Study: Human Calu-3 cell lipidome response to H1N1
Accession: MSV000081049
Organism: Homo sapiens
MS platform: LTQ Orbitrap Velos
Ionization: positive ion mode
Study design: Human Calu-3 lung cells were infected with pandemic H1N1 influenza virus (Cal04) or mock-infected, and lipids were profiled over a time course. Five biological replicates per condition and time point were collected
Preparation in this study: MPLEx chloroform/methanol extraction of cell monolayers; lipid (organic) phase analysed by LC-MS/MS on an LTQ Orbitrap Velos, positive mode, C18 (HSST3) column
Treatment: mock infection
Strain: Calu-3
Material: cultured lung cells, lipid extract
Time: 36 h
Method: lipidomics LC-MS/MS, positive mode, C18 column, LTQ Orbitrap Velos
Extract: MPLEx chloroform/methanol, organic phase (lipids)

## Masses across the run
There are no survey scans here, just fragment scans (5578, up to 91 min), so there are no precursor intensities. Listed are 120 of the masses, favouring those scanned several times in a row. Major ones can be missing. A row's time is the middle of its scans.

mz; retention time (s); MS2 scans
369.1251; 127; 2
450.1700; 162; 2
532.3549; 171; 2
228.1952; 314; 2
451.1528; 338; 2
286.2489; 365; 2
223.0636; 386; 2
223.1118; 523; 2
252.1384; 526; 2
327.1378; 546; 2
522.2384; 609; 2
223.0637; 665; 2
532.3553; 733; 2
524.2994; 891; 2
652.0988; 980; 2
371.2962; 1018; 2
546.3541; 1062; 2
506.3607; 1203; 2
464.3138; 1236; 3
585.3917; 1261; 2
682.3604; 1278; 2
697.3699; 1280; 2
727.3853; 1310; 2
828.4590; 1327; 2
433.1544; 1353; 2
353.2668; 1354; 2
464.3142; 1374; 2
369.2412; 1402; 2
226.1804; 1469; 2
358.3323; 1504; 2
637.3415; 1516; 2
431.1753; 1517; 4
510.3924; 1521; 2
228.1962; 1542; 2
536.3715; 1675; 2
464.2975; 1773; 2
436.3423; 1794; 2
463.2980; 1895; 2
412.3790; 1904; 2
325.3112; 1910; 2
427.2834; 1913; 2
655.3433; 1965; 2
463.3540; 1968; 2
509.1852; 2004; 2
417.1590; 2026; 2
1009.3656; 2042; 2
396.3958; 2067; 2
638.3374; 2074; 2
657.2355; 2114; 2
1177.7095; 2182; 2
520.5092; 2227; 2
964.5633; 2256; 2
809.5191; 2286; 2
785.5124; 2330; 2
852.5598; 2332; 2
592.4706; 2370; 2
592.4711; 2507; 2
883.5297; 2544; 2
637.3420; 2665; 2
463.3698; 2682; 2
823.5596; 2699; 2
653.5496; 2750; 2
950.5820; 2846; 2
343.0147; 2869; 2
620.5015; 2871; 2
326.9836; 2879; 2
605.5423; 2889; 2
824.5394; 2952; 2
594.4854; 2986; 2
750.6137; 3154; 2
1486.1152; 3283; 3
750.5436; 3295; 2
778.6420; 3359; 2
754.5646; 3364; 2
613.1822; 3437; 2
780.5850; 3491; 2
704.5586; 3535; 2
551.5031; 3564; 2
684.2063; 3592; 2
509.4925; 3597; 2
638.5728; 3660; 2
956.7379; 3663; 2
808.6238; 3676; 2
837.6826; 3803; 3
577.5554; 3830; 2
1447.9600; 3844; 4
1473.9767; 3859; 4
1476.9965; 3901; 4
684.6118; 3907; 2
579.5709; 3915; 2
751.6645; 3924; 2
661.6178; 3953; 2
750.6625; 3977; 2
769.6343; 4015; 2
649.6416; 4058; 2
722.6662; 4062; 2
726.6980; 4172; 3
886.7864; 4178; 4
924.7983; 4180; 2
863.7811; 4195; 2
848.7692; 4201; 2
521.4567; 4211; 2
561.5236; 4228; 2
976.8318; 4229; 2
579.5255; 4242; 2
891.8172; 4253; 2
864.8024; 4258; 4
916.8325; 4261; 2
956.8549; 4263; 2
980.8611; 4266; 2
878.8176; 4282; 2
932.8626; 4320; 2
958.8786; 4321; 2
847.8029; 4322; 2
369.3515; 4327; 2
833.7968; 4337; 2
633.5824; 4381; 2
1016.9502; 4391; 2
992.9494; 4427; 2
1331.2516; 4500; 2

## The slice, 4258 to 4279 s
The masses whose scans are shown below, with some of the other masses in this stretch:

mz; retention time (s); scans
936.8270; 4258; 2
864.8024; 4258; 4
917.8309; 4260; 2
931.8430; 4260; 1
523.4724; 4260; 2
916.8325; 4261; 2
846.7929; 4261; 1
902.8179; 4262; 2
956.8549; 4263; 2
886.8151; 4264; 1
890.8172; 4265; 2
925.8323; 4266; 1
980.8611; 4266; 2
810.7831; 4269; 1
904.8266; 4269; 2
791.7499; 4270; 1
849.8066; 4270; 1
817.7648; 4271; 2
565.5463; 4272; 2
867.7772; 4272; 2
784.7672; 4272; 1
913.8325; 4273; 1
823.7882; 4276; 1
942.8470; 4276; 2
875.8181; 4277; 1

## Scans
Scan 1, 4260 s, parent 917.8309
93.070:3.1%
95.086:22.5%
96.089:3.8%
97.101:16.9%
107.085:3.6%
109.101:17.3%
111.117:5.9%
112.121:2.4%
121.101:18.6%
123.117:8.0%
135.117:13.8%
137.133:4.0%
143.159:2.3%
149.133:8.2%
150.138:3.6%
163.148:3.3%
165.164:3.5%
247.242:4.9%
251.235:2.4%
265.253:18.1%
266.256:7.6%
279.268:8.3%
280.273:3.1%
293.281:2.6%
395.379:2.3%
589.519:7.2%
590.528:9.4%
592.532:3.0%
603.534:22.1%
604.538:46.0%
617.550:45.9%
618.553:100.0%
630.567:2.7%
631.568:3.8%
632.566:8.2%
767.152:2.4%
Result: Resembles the [M+NH4]+ spectrum of TG 53:3 (m/z 888.8015); the precursor differs by +CH3N. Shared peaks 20, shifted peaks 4. Formula C57H105NO6, [M+NH4]+. The scaffold is a hypothesis.
Assigned peaks: 93.070 = C7H9+; 95.086 = C7H11+; 97.101 = C7H13+; 107.085 = C8H11+; 109.101 = C8H13+; 111.117 = C8H15+; 121.101 = C9H13+; 123.117 = C9H15+; 135.117 = C10H15+; 137.133 = C10H17+; 149.133 = C11H17+; 163.148 = C12H19+; 165.164 = C12H21+; 247.242 = C18H31+; 265.253 = C18H33O+; 279.268 = C19H35O+; 589.519 = C38H69O4+; 603.534 = C39H71O4+; 617.550 = C40H73O4+

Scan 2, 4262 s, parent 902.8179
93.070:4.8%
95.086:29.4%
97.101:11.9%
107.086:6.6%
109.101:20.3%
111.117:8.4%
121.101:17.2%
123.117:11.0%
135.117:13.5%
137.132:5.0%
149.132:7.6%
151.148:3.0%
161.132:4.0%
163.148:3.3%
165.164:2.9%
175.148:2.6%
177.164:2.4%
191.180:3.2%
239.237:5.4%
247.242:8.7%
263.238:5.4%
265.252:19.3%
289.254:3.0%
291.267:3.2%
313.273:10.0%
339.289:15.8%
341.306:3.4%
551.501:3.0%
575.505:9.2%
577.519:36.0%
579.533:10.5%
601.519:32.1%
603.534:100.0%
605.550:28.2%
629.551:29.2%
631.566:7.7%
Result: [M+NH4]+ of TG 54:3, C57H104O6 (rule-based lipid annotation). Only the total of carbons and double bonds is known.
Assigned peaks: 93.070 = C7H9+; 95.086 = C7H11+; 97.101 = C7H13+; 107.086 = C8H11+; 109.101 = C8H13+; 111.117 = C8H15+; 121.101 = C9H13+; 123.117 = C9H15+; 135.117 = C10H15+; 137.132 = C10H17+; 149.132 = C11H17+; 239.237 = C16H31O+; 247.242 = C18H31+; 263.238 = C18H31O+; 265.252 = C18H33O+; 313.273 = C19H37O3+; 339.289 = C21H39O3+; 575.505 = C37H67O4+; 577.519 = C37H69O4+; 579.533 = C37H71O4+; 601.519 = C39H69O4+; 603.534 = C39H71O4+; 605.550 = C39H73O4+; 629.551 = C41H73O4+; 631.566 = C41H75O4+

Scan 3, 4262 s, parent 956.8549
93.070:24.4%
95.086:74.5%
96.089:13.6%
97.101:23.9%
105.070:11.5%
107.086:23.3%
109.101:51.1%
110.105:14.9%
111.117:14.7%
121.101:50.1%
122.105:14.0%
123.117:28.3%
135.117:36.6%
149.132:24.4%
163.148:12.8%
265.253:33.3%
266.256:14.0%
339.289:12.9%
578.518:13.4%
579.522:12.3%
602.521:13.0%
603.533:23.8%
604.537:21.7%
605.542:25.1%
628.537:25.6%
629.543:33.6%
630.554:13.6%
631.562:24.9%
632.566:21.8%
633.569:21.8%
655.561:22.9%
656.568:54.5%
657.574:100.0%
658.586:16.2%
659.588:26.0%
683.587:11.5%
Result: Ion formula probably C61H112NO6+. The selected precursor is its M+2 isotope peak. (p = 0.86)

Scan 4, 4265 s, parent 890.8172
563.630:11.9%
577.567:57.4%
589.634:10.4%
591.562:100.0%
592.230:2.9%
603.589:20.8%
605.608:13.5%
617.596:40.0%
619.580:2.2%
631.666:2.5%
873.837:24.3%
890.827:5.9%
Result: Ion formula probably C56H108NO6+. A better scan would help confirm this.

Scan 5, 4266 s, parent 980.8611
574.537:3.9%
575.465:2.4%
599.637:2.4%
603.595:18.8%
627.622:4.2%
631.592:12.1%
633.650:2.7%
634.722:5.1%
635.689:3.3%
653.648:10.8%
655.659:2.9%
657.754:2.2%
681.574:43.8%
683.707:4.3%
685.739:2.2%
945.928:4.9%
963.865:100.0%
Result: Ion formula probably C63H114NO6+. (p = 0.58).
Assigned peaks: 631.592 = C41H77NO3+•; 634.722 = C44H92N+; 683.707 = C48H91O+; 963.865 = C63H113NO5+•

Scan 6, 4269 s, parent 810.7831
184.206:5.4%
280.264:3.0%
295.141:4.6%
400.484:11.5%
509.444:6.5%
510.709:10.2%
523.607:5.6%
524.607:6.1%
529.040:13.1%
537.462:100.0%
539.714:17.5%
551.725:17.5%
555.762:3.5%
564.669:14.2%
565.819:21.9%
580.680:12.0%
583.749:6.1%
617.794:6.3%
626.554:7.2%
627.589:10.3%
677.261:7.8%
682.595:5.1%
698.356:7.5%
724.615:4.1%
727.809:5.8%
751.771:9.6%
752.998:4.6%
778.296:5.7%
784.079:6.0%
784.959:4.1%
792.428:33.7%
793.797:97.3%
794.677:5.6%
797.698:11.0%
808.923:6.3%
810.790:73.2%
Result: Ion formula probably C51H102NO5+. The selected precursor is its M+2 isotope peak.

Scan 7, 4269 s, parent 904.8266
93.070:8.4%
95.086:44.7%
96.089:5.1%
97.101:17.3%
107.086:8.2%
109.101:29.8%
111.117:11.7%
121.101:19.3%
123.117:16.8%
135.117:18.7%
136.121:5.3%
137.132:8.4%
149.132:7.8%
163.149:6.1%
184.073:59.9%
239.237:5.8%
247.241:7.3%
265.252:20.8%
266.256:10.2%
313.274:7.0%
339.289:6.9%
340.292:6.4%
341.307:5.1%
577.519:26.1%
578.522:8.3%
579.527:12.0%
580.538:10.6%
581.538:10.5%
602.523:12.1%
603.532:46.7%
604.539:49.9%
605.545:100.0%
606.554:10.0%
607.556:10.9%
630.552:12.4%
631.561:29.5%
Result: By mass alone: 163.149 C12H19+, 149.132 C11H17+, 137.132 C10H17+, 135.117 C10H15+, 123.117 C9H15+, 121.101 C9H13+, 111.117 C8H15+, 109.101 C8H13+, 107.086 C8H11+, 97.101 C7H13+, 95.086 C7H11+, 93.070 C7H9+.

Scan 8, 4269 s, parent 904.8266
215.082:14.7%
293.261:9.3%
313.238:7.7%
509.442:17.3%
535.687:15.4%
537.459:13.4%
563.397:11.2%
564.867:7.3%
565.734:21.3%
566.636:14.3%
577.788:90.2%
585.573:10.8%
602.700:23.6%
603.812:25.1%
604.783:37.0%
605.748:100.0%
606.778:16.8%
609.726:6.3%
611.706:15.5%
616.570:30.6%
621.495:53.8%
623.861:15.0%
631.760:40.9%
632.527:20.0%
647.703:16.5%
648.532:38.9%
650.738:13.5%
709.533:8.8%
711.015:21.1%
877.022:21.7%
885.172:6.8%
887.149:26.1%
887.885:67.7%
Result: Ion formula probably C57H108NO6+. The selected precursor is its M+2 isotope peak.

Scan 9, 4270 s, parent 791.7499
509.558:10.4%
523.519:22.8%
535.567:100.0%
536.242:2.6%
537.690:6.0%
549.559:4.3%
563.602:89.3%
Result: Ion formula probably C51H99O5+. A better scan would help confirm this.

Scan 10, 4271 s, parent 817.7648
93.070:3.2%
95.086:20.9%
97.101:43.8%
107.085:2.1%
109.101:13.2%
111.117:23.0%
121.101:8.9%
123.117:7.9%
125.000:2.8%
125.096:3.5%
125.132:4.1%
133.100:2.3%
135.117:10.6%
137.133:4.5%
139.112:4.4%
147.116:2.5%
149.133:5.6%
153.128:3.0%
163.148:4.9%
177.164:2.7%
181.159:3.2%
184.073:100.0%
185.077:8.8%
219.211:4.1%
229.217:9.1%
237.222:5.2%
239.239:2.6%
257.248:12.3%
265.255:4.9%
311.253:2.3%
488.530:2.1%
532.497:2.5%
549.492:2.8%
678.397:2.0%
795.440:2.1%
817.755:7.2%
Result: By mass alone: 149.133 C11H17+, 135.117 C10H15+, 123.117 C9H15+, 121.101 C9H13+, 111.117 C8H15+, 109.101 C8H13+, 97.101 C7H13+, 95.086 C7H11+.

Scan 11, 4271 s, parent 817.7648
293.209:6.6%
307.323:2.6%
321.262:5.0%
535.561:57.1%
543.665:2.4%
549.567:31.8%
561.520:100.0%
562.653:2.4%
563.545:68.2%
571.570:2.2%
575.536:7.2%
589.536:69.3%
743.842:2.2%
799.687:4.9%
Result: Ion formula probably C53H101O5+.

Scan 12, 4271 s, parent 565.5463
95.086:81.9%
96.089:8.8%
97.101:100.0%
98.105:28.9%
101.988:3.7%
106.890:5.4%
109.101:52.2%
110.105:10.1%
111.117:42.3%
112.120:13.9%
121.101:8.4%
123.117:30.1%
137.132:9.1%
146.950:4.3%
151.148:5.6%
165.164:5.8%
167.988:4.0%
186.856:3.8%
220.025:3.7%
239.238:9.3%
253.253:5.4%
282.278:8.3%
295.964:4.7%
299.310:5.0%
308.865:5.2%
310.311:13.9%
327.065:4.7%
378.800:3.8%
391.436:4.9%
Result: By mass alone: 165.164 C12H21+, 151.148 C11H19+, 137.132 C10H17+, 123.117 C9H15+, 121.101 C9H13+, 111.117 C8H15+, 109.101 C8H13+, 97.101 C7H13+, 95.086 C7H11+. Candidate ion formulas, none certain: C39H69N2+, score 0.34.

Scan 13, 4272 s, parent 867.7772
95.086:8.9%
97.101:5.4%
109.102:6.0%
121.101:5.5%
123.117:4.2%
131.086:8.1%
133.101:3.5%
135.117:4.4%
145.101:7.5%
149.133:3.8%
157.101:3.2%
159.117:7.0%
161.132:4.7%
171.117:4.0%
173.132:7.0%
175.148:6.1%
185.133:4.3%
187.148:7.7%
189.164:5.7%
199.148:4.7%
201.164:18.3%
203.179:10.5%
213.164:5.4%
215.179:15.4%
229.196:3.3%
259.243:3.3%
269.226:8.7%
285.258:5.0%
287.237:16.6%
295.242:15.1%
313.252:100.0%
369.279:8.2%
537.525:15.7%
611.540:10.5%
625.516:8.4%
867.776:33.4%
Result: Ion formula probably C57H103O5+. This ion alone may not settle the call. (p = 0.51).
Assigned peaks: 95.086 = C7H11+; 97.101 = C7H13+; 109.102 = C8H13+; 121.101 = C9H13+; 123.117 = C9H15+; 131.086 = C10H11+; 135.117 = C10H15+; 145.101 = C11H13+; 159.117 = C12H15+; 161.132 = C12H17+; 171.117 = C13H15+; 173.132 = C13H17+; 175.148 = C13H19+; 185.133 = C14H17+; 187.148 = C14H19+; 189.164 = C14H21+; 199.148 = C15H19+; 201.164 = C15H21+; 203.179 = C15H23+; 213.164 = C16H21+; 215.179 = C16H23+; 269.226 = C20H29+; 285.258 = C21H33+; 287.237 = C20H31O+; 295.242 = C22H31+; 313.252 = C22H33O+; 369.279 = C25H37O2+; 537.525 = C35H69O3+; 611.540 = C41H71O3+; 867.776 = C57H103O5+ (precursor)

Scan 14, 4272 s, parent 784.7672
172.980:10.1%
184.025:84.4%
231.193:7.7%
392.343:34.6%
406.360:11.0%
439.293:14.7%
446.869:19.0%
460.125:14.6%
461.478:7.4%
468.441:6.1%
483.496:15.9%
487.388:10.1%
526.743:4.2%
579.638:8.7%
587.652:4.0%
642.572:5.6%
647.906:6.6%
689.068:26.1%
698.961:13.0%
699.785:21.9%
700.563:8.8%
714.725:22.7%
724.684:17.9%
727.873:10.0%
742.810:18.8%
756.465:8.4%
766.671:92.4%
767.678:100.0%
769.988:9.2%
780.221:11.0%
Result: Ion formula probably C49H100NO5+. The selected precursor is its M+2 isotope peak.

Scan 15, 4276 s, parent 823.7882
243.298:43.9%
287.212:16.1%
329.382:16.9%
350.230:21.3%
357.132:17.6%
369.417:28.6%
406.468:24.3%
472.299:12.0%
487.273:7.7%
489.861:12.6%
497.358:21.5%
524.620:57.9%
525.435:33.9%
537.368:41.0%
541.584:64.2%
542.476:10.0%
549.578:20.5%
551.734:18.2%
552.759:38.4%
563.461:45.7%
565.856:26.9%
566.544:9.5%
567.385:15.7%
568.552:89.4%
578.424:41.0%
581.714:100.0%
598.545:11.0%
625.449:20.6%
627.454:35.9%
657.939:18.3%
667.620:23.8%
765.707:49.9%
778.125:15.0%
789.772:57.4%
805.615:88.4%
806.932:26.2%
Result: Ion formula probably C51H103N2O5+. This ion alone may not settle the call.

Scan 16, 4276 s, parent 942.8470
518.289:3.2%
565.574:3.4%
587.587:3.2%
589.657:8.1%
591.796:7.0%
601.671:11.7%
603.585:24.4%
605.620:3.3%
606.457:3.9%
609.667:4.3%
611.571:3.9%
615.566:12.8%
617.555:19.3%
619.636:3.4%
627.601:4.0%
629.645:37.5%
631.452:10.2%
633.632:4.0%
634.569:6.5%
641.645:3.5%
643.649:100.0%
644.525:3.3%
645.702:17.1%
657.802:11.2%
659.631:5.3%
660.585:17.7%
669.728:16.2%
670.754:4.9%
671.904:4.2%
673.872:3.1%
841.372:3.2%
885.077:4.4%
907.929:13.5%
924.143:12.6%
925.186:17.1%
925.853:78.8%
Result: Ion formula probably C60H112NO6+.

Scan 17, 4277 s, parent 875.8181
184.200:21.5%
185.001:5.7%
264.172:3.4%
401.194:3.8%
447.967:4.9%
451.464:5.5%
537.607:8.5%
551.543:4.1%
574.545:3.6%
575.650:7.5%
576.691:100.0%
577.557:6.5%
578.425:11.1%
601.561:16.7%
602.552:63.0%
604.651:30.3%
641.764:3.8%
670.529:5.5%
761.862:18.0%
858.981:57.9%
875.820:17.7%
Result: Ion formula probably C55H107N2O5+. This ion alone may not settle the call.

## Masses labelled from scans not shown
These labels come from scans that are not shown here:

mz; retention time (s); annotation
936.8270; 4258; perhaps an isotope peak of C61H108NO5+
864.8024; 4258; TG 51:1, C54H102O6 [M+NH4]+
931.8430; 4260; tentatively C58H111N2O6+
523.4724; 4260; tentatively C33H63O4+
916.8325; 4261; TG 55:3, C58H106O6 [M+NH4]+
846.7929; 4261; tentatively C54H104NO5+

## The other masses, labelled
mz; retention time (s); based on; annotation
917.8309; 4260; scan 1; probably C57H105NO6 [M+NH4]+
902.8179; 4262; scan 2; TG 54:3, C57H104O6 [M+NH4]+
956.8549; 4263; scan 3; perhaps an isotope peak of C61H112NO6+
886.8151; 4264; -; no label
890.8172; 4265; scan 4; tentatively C56H108NO6+
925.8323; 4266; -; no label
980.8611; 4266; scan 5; tentatively C63H114NO6+
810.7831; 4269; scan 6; perhaps an isotope peak of C51H102NO5+
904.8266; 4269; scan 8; perhaps an isotope peak of C57H108NO6+
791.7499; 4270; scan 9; tentatively C51H99O5+
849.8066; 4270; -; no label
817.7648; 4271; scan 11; tentatively C53H101O5+
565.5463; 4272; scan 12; no label
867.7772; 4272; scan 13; tentatively C57H103O5+
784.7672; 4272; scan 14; perhaps an isotope peak of C49H100NO5+
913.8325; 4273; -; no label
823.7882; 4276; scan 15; tentatively C51H103N2O5+
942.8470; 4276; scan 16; tentatively C60H112NO6+
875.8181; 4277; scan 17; tentatively C55H107N2O5+